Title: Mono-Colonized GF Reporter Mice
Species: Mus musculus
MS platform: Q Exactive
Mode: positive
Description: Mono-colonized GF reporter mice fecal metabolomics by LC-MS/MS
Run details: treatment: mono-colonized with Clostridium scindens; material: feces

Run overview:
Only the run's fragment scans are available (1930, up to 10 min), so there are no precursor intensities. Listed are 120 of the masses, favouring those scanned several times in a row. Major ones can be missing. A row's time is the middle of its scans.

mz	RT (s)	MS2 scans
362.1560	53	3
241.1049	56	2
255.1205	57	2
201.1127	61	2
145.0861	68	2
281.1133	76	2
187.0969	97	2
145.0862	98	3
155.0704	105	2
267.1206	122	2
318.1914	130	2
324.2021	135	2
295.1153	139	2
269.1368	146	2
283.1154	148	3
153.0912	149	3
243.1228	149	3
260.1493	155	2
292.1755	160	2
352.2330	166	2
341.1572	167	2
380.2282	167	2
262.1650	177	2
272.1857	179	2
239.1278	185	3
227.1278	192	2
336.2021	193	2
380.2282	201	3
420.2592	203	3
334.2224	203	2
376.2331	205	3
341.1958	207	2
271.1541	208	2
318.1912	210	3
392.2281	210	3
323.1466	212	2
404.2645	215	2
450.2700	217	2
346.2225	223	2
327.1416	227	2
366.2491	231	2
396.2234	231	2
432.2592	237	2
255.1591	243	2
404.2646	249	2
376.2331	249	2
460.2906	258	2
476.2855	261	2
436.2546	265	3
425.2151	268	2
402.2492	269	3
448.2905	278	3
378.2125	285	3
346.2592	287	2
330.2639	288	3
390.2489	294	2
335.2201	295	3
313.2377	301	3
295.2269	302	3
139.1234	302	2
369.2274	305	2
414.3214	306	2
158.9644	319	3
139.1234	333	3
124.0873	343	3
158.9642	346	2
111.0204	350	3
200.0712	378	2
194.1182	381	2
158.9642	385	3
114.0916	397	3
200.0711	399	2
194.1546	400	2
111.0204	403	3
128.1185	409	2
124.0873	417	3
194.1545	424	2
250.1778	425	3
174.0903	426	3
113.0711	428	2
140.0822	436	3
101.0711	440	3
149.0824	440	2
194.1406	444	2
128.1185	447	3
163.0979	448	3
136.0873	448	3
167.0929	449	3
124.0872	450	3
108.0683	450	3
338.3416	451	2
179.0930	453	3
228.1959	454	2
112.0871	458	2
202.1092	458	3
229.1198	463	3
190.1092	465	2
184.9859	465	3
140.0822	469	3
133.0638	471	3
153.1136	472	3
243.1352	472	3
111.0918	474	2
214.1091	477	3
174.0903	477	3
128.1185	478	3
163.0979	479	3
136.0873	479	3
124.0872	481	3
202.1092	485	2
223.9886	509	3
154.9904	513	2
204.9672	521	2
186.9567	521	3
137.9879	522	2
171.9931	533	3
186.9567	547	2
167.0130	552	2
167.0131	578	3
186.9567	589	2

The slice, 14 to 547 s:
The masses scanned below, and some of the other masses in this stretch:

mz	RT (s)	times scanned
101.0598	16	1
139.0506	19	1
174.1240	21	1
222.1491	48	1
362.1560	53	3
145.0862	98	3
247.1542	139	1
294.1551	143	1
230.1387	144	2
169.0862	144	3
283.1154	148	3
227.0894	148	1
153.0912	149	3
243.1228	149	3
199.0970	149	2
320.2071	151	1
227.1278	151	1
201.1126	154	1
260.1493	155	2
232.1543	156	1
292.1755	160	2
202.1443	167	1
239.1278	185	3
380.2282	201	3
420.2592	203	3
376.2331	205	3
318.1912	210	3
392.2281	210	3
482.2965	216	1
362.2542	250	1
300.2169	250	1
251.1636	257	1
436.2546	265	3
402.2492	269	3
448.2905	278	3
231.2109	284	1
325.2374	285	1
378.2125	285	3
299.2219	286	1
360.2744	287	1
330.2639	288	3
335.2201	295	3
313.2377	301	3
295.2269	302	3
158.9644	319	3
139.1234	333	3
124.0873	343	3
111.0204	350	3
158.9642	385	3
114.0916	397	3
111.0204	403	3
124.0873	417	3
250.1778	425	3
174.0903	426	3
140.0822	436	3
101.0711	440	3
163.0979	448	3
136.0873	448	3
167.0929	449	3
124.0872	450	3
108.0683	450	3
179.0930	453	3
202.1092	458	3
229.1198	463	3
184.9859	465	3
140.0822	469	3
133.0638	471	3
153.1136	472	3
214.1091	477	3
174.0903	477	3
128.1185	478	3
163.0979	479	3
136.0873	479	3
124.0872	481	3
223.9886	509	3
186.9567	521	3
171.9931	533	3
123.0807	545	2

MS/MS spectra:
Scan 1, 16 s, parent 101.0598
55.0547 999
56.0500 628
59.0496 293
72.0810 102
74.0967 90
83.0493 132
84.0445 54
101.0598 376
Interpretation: C5H9O2+; most likely C5H8O2 as [M+H]+. No structure assigned.
Peak formulas, by exact mass:
55.0547 C4H7+
59.0496 C3H7O+
83.0493 C5H7O+
101.0598 precursor
Ranked candidates for C5H8O2 [M+H]+:
5-valerolactone, O=C1CCCCO1, p=25%
4-pentenoic acid, C=CCCC(=O)O, p=5%
Gamma-Valerolactone, CC1CCC(=O)O1, p=5%
Glutaraldehyde, O=CCCCC=O, p=3%
other, p=62%

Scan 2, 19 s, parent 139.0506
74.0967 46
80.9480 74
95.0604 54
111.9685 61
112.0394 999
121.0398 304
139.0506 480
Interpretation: C6H7N2O2+; most likely C6H6N2O2 as [M+H]+. No structure assigned.
Peak formulas, by exact mass:
95.0604 C5H7N2+
112.0394 C5H6NO2+
121.0398 C6H5N2O+
139.0506 precursor
Ranked candidates for C6H6N2O2 [M+H]+:
2-aminonicotinic acid, Nc1ncccc1C(=O)O, p=8%
Urocanic acid, O=C(O)C=Cc1cnc[nH]1, p=8%
other, p=84%

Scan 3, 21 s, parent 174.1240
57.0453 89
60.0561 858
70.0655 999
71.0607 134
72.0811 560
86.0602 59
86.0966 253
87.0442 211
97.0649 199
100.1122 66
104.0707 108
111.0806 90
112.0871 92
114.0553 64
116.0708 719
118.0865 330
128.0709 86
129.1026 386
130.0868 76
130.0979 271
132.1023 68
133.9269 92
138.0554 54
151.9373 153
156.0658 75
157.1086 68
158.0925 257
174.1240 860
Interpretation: C7H16N3O2+; most likely C7H15N3O2 as [M+H]+. No structure assigned.
Peak formulas, by exact mass:
57.0453 C2H5N2+
70.0655 C4H8N+
71.0607 C3H7N2+
72.0811 C4H10N+
86.0602 C4H8NO+
86.0966 C5H12N+
87.0442 C4H7O2+
97.0649 C6H9O+
100.1122 C6H14N+
104.0707 C4H10NO2+
112.0871 C5H10N3+
114.0553 C5H8NO2+
116.0708 C5H10NO2+
118.0865 C5H12NO2+
128.0709 C6H10NO2+
129.1026 C6H13N2O+
130.0868 C6H12NO2+
130.0979 C5H12N3O+
158.0925 C6H12N3O2+
174.1240 precursor

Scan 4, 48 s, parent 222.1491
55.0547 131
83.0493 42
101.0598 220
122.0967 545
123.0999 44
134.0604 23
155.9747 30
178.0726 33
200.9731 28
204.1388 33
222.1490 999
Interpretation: Composition C13H20NO2+; not identified further.
Peak formulas, by exact mass:
55.0547 C4H7+
83.0493 C5H7O+
101.0598 C5H9O2+
122.0967 C8H12N+
134.0604 C8H8NO+
204.1388 C13H18NO+
222.1490 precursor

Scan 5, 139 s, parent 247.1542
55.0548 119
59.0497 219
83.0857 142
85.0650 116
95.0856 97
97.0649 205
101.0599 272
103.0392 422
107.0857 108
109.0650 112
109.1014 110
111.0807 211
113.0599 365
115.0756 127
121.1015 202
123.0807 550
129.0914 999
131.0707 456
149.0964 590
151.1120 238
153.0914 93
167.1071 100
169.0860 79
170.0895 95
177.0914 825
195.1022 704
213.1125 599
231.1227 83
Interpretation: C12H23O5+; most likely C12H22O5 as [M+H]+. No structure assigned.
Peak formulas, by exact mass:
55.0548 C4H7+
59.0497 C3H7O+
83.0857 C6H11+
85.0650 C5H9O+
95.0856 C7H11+
97.0649 C6H9O+
101.0599 C5H9O2+
103.0392 C4H7O3+
107.0857 C8H11+
109.0650 C7H9O+
109.1014 C8H13+
111.0807 C7H11O+
113.0599 C6H9O2+
115.0756 C6H11O2+
129.0914 C7H13O2+
131.0707 C6H11O3+
149.0964 C10H13O+
151.1120 C10H15O+
153.0914 C9H13O2+
167.1071 C10H15O2+
169.0860 C9H13O3+
177.0914 C11H13O2+
195.1022 C11H15O3+
213.1125 C11H17O4+
231.1227 C11H19O5+
Ranked candidates for C12H22O5 [M+H]+:
CC1CCCC2(O1)OC(CCO)CC(O)C2O, p=10%
other, p=90%

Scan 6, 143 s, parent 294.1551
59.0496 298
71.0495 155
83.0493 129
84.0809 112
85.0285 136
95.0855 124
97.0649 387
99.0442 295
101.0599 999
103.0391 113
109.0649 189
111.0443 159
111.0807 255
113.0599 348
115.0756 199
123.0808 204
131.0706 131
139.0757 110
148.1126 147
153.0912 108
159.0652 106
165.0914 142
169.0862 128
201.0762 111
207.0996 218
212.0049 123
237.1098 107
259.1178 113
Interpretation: C12H24NO7+; most likely C12H20O7 as [M+NH4]+. No structure assigned.
Peak formulas, by exact mass:
59.0496 C3H7O+
71.0495 C4H7O+
83.0493 C5H7O+
85.0285 C4H5O2+
95.0855 C7H11+
97.0649 C6H9O+
99.0442 C5H7O2+
101.0599 C5H9O2+
103.0391 C4H7O3+
109.0649 C7H9O+
111.0443 C6H7O2+
111.0807 C7H11O+
113.0599 C6H9O2+
115.0756 C6H11O2+
131.0706 C6H11O3+
139.0757 C8H11O2+
153.0912 C9H13O2+
159.0652 C7H11O4+
165.0914 C10H13O2+
169.0862 C9H13O3+
201.0762 C9H13O5+
259.1178 C12H19O6+

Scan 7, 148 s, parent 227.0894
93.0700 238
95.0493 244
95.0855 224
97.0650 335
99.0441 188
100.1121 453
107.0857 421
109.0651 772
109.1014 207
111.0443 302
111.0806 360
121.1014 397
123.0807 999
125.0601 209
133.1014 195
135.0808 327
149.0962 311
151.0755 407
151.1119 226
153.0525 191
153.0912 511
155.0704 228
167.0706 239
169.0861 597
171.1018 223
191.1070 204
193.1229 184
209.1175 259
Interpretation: C9H16NaO5+; most likely C9H16O5 as [M+Na]+. No structure assigned. Another ion of the same compound would help confirm this.
Peak formulas, by exact mass:
93.0700 C7H9+
95.0493 C6H7O+
95.0855 C7H11+
97.0650 C6H9O+
99.0441 C5H7O2+
107.0857 C8H11+
109.0651 C7H9O+
109.1014 C8H13+
111.0443 C6H7O2+
111.0806 C7H11O+
125.0601 C7H9O2+
135.0808 C9H11O+
151.0755 C9H11O2+
153.0525 C6H10NaO3+
153.0912 C9H13O2+
155.0704 C8H11O3+
167.0706 C9H11O3+
169.0861 C9H13O3+

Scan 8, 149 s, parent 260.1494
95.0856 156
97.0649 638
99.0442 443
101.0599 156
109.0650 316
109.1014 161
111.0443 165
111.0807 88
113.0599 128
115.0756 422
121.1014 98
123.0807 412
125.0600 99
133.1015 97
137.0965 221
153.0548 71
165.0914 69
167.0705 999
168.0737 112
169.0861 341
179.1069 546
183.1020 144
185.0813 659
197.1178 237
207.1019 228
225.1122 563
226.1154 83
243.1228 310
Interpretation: Composition C12H22NO5+; not identified further.
Peak formulas, by exact mass:
95.0856 C7H11+
97.0649 C6H9O+
99.0442 C5H7O2+
101.0599 C5H9O2+
109.0650 C7H9O+
109.1014 C8H13+
111.0443 C6H7O2+
111.0807 C7H11O+
113.0599 C6H9O2+
115.0756 C6H11O2+
125.0600 C7H9O2+
133.1015 C10H13+
165.0914 C10H13O2+
167.0705 C9H11O3+
169.0861 C9H13O3+
179.1069 C11H15O2+
183.1020 C10H15O3+
185.0813 C9H13O4+
197.1178 C11H17O3+
207.1019 C12H15O3+
225.1122 C12H17O4+
243.1228 C12H19O5+

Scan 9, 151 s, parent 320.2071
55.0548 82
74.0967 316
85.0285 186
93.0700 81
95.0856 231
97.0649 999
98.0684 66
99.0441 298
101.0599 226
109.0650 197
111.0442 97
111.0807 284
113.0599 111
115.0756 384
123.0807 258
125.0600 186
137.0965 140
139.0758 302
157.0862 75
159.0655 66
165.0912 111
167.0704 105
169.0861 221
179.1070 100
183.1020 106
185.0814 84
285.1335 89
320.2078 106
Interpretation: Composition C15H30NO6+; not identified further. Another ion of the same compound would help confirm this.
Peak formulas, by exact mass:
55.0548 C4H7+
74.0967 C4H12N+
85.0285 C4H5O2+
93.0700 C7H9+
95.0856 C7H11+
97.0649 C6H9O+
99.0441 C5H7O2+
101.0599 C5H9O2+
109.0650 C7H9O+
111.0442 C6H7O2+
111.0807 C7H11O+
113.0599 C6H9O2+
115.0756 C6H11O2+
125.0600 C7H9O2+
139.0758 C8H11O2+
157.0862 C8H13O3+
159.0655 C7H11O4+
165.0912 C10H13O2+
167.0704 C9H11O3+
169.0861 C9H13O3+
320.2078 precursor

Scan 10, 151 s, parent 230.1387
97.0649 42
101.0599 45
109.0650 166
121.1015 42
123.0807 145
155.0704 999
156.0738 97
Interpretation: Composition C11H20NO4+; not identified further.
Peak formulas, by exact mass:
97.0649 C6H9O+
101.0599 C5H9O2+
109.0650 C7H9O+
155.0704 C8H11O3+

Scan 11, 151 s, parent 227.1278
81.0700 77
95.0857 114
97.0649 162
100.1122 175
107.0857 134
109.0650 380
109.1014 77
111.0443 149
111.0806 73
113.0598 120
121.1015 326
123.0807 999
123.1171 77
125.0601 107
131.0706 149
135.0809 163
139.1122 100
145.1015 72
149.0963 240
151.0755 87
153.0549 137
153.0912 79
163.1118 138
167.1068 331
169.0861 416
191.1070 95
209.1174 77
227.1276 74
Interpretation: Composition C12H19O4+; not identified further.
Peak formulas, by exact mass:
81.0700 C6H9+
95.0857 C7H11+
97.0649 C6H9O+
107.0857 C8H11+
109.0650 C7H9O+
109.1014 C8H13+
111.0443 C6H7O2+
111.0806 C7H11O+
113.0598 C6H9O2+
123.1171 C9H15+
125.0601 C7H9O2+
131.0706 C6H11O3+
135.0809 C9H11O+
139.1122 C9H15O+
145.1015 C11H13+
149.0963 C10H13O+
151.0755 C9H11O2+
153.0549 C8H9O3+
153.0912 C9H13O2+
163.1118 C11H15O+
167.1068 C10H15O2+
169.0861 C9H13O3+
191.1070 C12H15O2+
209.1174 C12H17O3+
227.1276 precursor

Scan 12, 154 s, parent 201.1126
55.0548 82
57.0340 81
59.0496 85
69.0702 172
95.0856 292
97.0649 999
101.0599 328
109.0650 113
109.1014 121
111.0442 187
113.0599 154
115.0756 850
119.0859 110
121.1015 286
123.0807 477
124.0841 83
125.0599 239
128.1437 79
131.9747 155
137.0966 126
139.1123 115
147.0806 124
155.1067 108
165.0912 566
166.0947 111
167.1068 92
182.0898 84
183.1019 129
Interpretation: Composition C10H17O4+; not identified further.
Peak formulas, by exact mass:
55.0548 C4H7+
57.0340 C3H5O+
59.0496 C3H7O+
69.0702 C5H9+
95.0856 C7H11+
97.0649 C6H9O+
101.0599 C5H9O2+
109.0650 C7H9O+
109.1014 C8H13+
111.0442 C6H7O2+
113.0599 C6H9O2+
115.0756 C6H11O2+
119.0859 C9H11+
125.0599 C7H9O2+
139.1123 C9H15O+
147.0806 C10H11O+
155.1067 C9H15O2+
165.0912 C10H13O2+
183.1019 C10H15O3+

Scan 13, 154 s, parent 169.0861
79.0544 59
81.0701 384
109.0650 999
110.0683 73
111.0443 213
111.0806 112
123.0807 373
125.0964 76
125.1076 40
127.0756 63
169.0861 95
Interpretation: Composition C9H13O3+; not identified further.
Peak formulas, by exact mass:
79.0544 C6H7+
81.0701 C6H9+
109.0650 C7H9O+
111.0443 C6H7O2+
111.0806 C7H11O+
125.0964 C8H13O+
127.0756 C7H11O2+
169.0861 precursor

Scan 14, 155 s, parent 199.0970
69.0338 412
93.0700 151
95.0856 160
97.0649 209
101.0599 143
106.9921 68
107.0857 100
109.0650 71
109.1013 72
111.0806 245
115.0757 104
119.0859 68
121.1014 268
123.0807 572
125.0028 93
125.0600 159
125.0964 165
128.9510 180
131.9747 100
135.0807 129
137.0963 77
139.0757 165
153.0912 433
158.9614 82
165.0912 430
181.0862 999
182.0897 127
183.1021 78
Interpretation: Composition C10H15O4+; not identified further.
Peak formulas, by exact mass:
69.0338 C4H5O+
93.0700 C7H9+
95.0856 C7H11+
97.0649 C6H9O+
101.0599 C5H9O2+
107.0857 C8H11+
109.0650 C7H9O+
109.1013 C8H13+
111.0806 C7H11O+
115.0757 C6H11O2+
119.0859 C9H11+
125.0600 C7H9O2+
125.0964 C8H13O+
135.0807 C9H11O+
139.0757 C8H11O2+
153.0912 C9H13O2+
181.0862 C10H13O3+

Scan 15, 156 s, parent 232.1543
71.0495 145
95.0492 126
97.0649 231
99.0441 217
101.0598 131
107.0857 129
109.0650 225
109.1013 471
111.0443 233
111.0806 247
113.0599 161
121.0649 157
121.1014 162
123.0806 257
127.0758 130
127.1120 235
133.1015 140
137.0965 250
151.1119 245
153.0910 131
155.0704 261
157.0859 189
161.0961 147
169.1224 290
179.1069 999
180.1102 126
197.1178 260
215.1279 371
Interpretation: Composition C11H22NO4+; not identified further.
Peak formulas, by exact mass:
71.0495 C4H7O+
95.0492 C6H7O+
97.0649 C6H9O+
99.0441 C5H7O2+
101.0598 C5H9O2+
107.0857 C8H11+
109.0650 C7H9O+
109.1013 C8H13+
111.0443 C6H7O2+
111.0806 C7H11O+
113.0599 C6H9O2+
121.0649 C8H9O+
127.0758 C7H11O2+
127.1120 C8H15O+
133.1015 C10H13+
151.1119 C10H15O+
153.0910 C9H13O2+
155.0704 C8H11O3+
157.0859 C8H13O3+
161.0961 C11H13O+
169.1224 C10H17O2+
179.1069 C11H15O2+
197.1178 C11H17O3+
215.1279 C11H19O4+

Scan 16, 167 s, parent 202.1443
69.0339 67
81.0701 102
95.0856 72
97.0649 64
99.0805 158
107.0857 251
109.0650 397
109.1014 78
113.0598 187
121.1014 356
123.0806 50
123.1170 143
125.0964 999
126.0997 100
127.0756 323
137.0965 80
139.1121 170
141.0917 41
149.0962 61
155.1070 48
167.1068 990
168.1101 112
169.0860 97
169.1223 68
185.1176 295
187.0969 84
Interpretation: C10H20NO3+; most likely C10H16O3 as [M+NH4]+. No structure assigned.
Peak formulas, by exact mass:
69.0339 C4H5O+
81.0701 C6H9+
95.0856 C7H11+
97.0649 C6H9O+
99.0805 C6H11O+
107.0857 C8H11+
109.0650 C7H9O+
109.1014 C8H13+
113.0598 C6H9O2+
123.1170 C9H15+
125.0964 C8H13O+
127.0756 C7H11O2+
139.1121 C9H15O+
141.0917 C8H13O2+
149.0962 C10H13O+
155.1070 C9H15O2+
167.1068 C10H15O2+
185.1176 C10H17O3+

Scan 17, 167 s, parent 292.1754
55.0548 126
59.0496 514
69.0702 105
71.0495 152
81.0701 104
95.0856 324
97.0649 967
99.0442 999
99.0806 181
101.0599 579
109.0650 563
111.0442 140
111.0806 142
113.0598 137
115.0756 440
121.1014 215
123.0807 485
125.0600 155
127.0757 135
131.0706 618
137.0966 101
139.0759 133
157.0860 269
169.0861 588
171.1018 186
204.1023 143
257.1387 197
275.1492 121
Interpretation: C13H26NO6+; most likely C13H22O6 as [M+NH4]+. No structure assigned.
Peak formulas, by exact mass:
55.0548 C4H7+
59.0496 C3H7O+
69.0702 C5H9+
71.0495 C4H7O+
81.0701 C6H9+
95.0856 C7H11+
97.0649 C6H9O+
99.0442 C5H7O2+
99.0806 C6H11O+
101.0599 C5H9O2+
109.0650 C7H9O+
111.0442 C6H7O2+
111.0806 C7H11O+
113.0598 C6H9O2+
115.0756 C6H11O2+
125.0600 C7H9O2+
127.0757 C7H11O2+
131.0706 C6H11O3+
139.0759 C8H11O2+
157.0860 C8H13O3+
171.1018 C9H15O3+
204.1023 C12H14NO2+
257.1387 C13H21O5+
275.1492 C13H23O6+

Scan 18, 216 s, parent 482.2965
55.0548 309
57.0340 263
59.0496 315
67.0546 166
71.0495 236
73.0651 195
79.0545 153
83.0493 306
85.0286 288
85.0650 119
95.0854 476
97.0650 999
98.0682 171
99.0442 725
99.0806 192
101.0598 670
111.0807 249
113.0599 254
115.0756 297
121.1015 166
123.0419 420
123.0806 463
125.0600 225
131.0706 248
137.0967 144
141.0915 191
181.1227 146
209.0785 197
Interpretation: C22H44NO10+; most likely C22H40O10 as [M+NH4]+. No structure assigned.
Peak formulas, by exact mass:
55.0548 C4H7+
57.0340 C3H5O+
59.0496 C3H7O+
67.0546 C5H7+
71.0495 C4H7O+
73.0651 C4H9O+
79.0545 C6H7+
83.0493 C5H7O+
85.0286 C4H5O2+
85.0650 C5H9O+
95.0854 C7H11+
97.0650 C6H9O+
99.0442 C5H7O2+
99.0806 C6H11O+
101.0598 C5H9O2+
111.0807 C7H11O+
113.0599 C6H9O2+
115.0756 C6H11O2+
125.0600 C7H9O2+
131.0706 C6H11O3+
141.0915 C8H13O2+
181.1227 C11H17O2+

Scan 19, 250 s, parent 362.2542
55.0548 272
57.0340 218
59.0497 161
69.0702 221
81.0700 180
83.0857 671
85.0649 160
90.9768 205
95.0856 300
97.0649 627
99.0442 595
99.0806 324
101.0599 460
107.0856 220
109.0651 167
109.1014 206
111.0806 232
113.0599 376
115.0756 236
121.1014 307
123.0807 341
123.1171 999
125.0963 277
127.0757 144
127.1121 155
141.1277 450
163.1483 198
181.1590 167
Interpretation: C18H36NO6+; most likely C18H32O6 as [M+NH4]+. No structure assigned.
Peak formulas, by exact mass:
55.0548 C4H7+
57.0340 C3H5O+
59.0497 C3H7O+
69.0702 C5H9+
81.0700 C6H9+
83.0857 C6H11+
85.0649 C5H9O+
95.0856 C7H11+
97.0649 C6H9O+
99.0442 C5H7O2+
99.0806 C6H11O+
101.0599 C5H9O2+
107.0856 C8H11+
109.0651 C7H9O+
109.1014 C8H13+
111.0806 C7H11O+
113.0599 C6H9O2+
115.0756 C6H11O2+
123.1171 C9H15+
125.0963 C8H13O+
127.0757 C7H11O2+
127.1121 C8H15O+
141.1277 C9H17O+
163.1483 C12H19+
181.1590 C12H21O+

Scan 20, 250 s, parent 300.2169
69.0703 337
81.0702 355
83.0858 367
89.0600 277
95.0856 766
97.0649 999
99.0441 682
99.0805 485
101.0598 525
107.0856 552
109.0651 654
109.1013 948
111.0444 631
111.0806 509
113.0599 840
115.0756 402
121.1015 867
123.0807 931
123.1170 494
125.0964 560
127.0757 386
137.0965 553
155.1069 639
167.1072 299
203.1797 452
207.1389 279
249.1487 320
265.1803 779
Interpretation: Composition C16H30NO4+; not identified further.
Peak formulas, by exact mass:
69.0703 C5H9+
81.0702 C6H9+
83.0858 C6H11+
95.0856 C7H11+
97.0649 C6H9O+
99.0441 C5H7O2+
99.0805 C6H11O+
101.0598 C5H9O2+
107.0856 C8H11+
109.0651 C7H9O+
109.1013 C8H13+
111.0444 C6H7O2+
111.0806 C7H11O+
113.0599 C6H9O2+
115.0756 C6H11O2+
123.1170 C9H15+
125.0964 C8H13O+
127.0757 C7H11O2+
155.1069 C9H15O2+
167.1072 C10H15O2+
203.1797 C15H23+
207.1389 C13H19O2+
265.1803 C16H25O3+

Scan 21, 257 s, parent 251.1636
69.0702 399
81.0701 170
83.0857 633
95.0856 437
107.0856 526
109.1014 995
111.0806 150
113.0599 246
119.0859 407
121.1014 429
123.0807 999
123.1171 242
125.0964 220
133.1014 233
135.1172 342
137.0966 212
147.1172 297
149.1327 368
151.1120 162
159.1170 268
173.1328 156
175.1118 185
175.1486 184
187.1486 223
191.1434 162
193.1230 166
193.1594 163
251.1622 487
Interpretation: Composition C15H23O3+; not identified further.
Peak formulas, by exact mass:
69.0702 C5H9+
81.0701 C6H9+
83.0857 C6H11+
95.0856 C7H11+
107.0856 C8H11+
109.1014 C8H13+
111.0806 C7H11O+
113.0599 C6H9O2+
119.0859 C9H11+
123.1171 C9H15+
125.0964 C8H13O+
133.1014 C10H13+
135.1172 C10H15+
147.1172 C11H15+
149.1327 C11H17+
151.1120 C10H15O+
159.1170 C12H15+
173.1328 C13H17+
175.1118 C12H15O+
175.1486 C13H19+
187.1486 C14H19+
191.1434 C13H19O+
193.1230 C12H17O2+
193.1594 C13H21O+
251.1622 precursor

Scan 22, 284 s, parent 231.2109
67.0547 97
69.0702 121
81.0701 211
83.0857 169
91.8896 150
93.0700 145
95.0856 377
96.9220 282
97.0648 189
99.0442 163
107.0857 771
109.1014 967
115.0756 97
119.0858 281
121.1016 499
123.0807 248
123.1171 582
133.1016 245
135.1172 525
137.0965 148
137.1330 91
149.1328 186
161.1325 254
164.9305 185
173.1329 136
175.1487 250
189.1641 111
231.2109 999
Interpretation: Composition C17H27+; not identified further.
Peak formulas, by exact mass:
67.0547 C5H7+
69.0702 C5H9+
81.0701 C6H9+
83.0857 C6H11+
93.0700 C7H9+
95.0856 C7H11+
107.0857 C8H11+
109.1014 C8H13+
119.0858 C9H11+
123.1171 C9H15+
133.1016 C10H13+
135.1172 C10H15+
137.1330 C10H17+
149.1328 C11H17+
161.1325 C12H17+
173.1329 C13H17+
175.1487 C13H19+
189.1641 C14H21+
231.2109 precursor
Ranked candidates for C17H28O [M+H-H2O]+:
OC1(C2CCC3CCCCC3C2)C2CCCCC21, p=10%
8-(cyclohepten-1-yl)spiro[4.5]decan-8-ol, OC1(C2=CCCCCC2)CCC2(CCCC2)CC1, p=5%
di(cycloocten-1-yl)methanol, OC(C1=CCCCCCC1)C1=CCCCCCC1, p=4%
other, p=81%

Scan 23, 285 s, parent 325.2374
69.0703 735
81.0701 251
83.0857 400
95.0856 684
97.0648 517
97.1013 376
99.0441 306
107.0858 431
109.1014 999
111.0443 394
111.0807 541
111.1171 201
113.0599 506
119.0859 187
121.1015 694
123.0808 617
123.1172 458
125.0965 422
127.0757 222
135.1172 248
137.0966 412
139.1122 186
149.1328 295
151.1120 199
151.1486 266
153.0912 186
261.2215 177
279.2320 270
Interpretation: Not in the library, but it fragments like FA 18:3;O offset by +30.0106 = +CH2O. Ion C19H33O4+, neutral C19H32O4. The link is tentative.
Peak formulas, by exact mass:
69.0703 C5H9+
81.0701 C6H9+
83.0857 C6H11+
95.0856 C7H11+
97.0648 C6H9O+
97.1013 C7H13+
107.0858 C8H11+
109.1014 C8H13+
111.0443 C6H7O2+
111.0807 C7H11O+
113.0599 C6H9O2+
119.0859 C9H11+
123.1172 C9H15+
125.0965 C8H13O+
127.0757 C7H11O2+
135.1172 C10H15+
139.1122 C9H15O+
149.1328 C11H17+
151.1120 C10H15O+
153.0912 C9H13O2+

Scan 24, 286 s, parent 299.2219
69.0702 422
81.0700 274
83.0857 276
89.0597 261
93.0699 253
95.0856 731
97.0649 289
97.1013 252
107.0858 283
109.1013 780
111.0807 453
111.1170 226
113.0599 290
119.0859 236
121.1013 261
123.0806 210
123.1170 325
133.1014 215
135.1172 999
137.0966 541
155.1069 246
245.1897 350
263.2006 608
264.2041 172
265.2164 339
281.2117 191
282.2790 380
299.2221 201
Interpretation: Composition C17H31O4+; not identified further.
Peak formulas, by exact mass:
69.0702 C5H9+
81.0700 C6H9+
83.0857 C6H11+
93.0699 C7H9+
95.0856 C7H11+
97.0649 C6H9O+
97.1013 C7H13+
107.0858 C8H11+
109.1013 C8H13+
111.0807 C7H11O+
111.1170 C8H15+
113.0599 C6H9O2+
119.0859 C9H11+
123.1170 C9H15+
133.1014 C10H13+
135.1172 C10H15+
155.1069 C9H15O2+
245.1897 C17H25O+
263.2006 C17H27O2+
281.2117 C17H29O3+
299.2221 precursor

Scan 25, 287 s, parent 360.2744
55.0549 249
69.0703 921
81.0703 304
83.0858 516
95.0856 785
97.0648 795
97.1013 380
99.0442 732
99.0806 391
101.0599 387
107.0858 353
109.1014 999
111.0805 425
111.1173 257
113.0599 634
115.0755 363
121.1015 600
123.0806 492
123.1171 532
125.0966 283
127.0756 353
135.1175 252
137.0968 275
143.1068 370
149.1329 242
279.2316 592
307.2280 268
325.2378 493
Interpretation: Composition C19H38NO5+; not identified further.
Peak formulas, by exact mass:
55.0549 C4H7+
69.0703 C5H9+
81.0703 C6H9+
83.0858 C6H11+
95.0856 C7H11+
97.0648 C6H9O+
97.1013 C7H13+
99.0442 C5H7O2+
99.0806 C6H11O+
101.0599 C5H9O2+
107.0858 C8H11+
109.1014 C8H13+
111.0805 C7H11O+
111.1173 C8H15+
113.0599 C6H9O2+
115.0755 C6H11O2+
123.1171 C9H15+
125.0966 C8H13O+
127.0756 C7H11O2+
135.1175 C10H15+
143.1068 C8H15O2+
149.1329 C11H17+
279.2316 C18H31O2+
307.2280 C19H31O3+
325.2378 C19H33O4+

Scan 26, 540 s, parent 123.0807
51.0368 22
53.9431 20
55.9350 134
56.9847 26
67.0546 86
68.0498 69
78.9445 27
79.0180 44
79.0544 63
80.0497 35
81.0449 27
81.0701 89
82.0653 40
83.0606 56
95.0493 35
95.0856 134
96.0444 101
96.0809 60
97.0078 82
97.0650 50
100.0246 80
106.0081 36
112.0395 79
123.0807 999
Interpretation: Ion formula probably C8H11O+.

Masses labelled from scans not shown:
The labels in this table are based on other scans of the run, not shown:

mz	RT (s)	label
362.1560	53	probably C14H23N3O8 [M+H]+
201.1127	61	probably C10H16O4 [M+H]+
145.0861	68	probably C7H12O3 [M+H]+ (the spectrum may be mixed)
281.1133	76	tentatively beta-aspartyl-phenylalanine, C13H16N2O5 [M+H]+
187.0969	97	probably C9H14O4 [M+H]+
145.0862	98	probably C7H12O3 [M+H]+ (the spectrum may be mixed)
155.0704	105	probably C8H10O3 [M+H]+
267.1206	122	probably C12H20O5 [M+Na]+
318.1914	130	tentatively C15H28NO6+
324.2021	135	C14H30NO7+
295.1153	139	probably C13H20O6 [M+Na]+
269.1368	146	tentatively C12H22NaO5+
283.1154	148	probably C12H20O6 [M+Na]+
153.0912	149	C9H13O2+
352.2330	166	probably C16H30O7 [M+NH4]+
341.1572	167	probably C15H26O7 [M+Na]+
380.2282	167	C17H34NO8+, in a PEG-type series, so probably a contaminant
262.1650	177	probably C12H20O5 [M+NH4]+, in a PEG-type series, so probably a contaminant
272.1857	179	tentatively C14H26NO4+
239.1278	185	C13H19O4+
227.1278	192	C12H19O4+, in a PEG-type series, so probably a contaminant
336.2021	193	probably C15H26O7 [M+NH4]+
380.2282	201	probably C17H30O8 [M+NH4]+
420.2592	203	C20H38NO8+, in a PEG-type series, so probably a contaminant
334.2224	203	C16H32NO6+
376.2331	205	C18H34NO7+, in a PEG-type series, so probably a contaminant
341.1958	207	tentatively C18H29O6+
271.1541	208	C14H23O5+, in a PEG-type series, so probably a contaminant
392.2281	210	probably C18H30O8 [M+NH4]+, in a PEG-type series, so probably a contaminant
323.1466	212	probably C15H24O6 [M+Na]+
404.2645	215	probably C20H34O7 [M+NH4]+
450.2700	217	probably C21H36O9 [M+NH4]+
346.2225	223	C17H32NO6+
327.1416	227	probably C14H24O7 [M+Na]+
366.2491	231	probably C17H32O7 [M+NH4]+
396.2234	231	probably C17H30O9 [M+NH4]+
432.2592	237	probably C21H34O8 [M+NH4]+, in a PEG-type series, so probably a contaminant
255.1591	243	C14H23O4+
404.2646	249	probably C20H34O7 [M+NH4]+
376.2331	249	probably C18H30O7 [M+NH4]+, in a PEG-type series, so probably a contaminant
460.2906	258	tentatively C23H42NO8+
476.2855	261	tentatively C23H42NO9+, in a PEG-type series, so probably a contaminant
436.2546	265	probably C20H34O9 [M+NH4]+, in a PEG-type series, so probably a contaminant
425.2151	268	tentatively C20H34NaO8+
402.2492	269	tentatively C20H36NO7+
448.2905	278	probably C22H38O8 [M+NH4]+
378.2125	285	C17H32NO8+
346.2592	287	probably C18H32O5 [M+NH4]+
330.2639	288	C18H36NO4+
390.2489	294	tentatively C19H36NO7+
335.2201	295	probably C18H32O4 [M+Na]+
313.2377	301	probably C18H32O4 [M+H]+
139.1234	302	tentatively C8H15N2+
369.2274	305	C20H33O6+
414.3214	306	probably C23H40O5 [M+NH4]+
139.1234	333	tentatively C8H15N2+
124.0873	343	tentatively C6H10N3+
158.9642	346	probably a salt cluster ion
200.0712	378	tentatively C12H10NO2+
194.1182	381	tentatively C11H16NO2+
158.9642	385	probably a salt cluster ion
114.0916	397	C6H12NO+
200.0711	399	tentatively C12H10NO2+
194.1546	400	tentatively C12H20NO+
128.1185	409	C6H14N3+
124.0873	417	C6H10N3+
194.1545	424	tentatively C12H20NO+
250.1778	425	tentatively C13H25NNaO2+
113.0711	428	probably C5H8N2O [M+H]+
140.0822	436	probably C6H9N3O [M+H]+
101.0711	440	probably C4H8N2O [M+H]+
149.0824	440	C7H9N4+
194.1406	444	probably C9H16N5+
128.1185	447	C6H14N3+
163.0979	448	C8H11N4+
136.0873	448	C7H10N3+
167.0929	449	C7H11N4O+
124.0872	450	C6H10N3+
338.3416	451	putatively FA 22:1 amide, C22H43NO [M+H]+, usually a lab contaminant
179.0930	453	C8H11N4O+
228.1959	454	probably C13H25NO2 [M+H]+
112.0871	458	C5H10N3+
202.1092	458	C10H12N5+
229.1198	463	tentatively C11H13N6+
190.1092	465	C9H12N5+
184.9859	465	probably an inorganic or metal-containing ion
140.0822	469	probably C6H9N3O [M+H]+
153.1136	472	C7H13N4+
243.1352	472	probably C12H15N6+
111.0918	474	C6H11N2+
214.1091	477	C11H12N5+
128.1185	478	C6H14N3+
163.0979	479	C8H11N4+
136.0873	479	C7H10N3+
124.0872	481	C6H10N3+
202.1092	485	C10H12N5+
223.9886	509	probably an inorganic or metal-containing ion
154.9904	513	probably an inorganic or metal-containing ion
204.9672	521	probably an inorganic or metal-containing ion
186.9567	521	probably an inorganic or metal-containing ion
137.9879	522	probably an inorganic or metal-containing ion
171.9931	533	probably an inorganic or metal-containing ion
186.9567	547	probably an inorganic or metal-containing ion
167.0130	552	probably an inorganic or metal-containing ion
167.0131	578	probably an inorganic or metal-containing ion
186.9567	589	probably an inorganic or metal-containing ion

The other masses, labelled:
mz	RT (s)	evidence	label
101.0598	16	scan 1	probably C5H8O2 [M+H]+
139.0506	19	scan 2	probably C6H6N2O2 [M+H]+
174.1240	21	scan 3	probably C7H15N3O2 [M+H]+
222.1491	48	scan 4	C13H20NO2+
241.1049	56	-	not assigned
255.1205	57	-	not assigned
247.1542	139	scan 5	probably C12H22O5 [M+H]+
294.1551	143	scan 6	probably C12H20O7 [M+NH4]+
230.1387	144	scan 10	C11H20NO4+
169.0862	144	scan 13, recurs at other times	C9H13O3+ (perhaps background, or a peak's tail)
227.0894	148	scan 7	probably C9H16O5 [M+Na]+
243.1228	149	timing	probably [M+H-H2O]+ of the molecule that gives 283.1154 (C12H20O6)
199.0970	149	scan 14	C10H15O4+
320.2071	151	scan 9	probably C15H30NO6+
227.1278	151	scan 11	C12H19O4+
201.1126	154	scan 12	C10H17O4+
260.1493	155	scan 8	C12H22NO5+, in a PEG-type series, so probably a contaminant
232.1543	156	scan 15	C11H22NO4+
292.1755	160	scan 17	probably C13H22O6 [M+NH4]+, in a PEG-type series, so probably a contaminant
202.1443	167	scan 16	probably C10H16O3 [M+NH4]+
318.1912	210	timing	probably [M+NH4]+ of the molecule that gives 323.1466 (C15H24O6)
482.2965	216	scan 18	probably C22H40O10 [M+NH4]+
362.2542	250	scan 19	probably C18H32O6 [M+NH4]+
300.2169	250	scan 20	C16H30NO4+
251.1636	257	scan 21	C15H23O3+
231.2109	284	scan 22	C17H27+
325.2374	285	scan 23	C19H33O4+
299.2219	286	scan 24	C17H31O4+
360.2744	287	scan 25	C19H38NO5+
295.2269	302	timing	probably [M+H-H2O]+ of the molecule that gives 313.2377 (C18H32O4)
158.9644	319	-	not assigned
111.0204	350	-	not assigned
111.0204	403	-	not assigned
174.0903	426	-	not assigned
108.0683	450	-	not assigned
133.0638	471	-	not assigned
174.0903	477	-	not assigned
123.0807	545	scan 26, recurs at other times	tentatively C8H11O+ (perhaps background, or a peak's tail)

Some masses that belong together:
- At 148 s, 2 masses probably come from one molecule, C12H20O6: 283.1154 [M+Na]+ and 243.1228 [M+H-H2O]+.
- At 212 s, 2 masses probably come from one molecule, C15H24O6: 323.1466 [M+Na]+ and 318.1912 [M+NH4]+.
- At 301 s, 2 masses probably come from one molecule, C18H32O4: 313.2377 [M+H]+ and 295.2269 [M+H-H2O]+.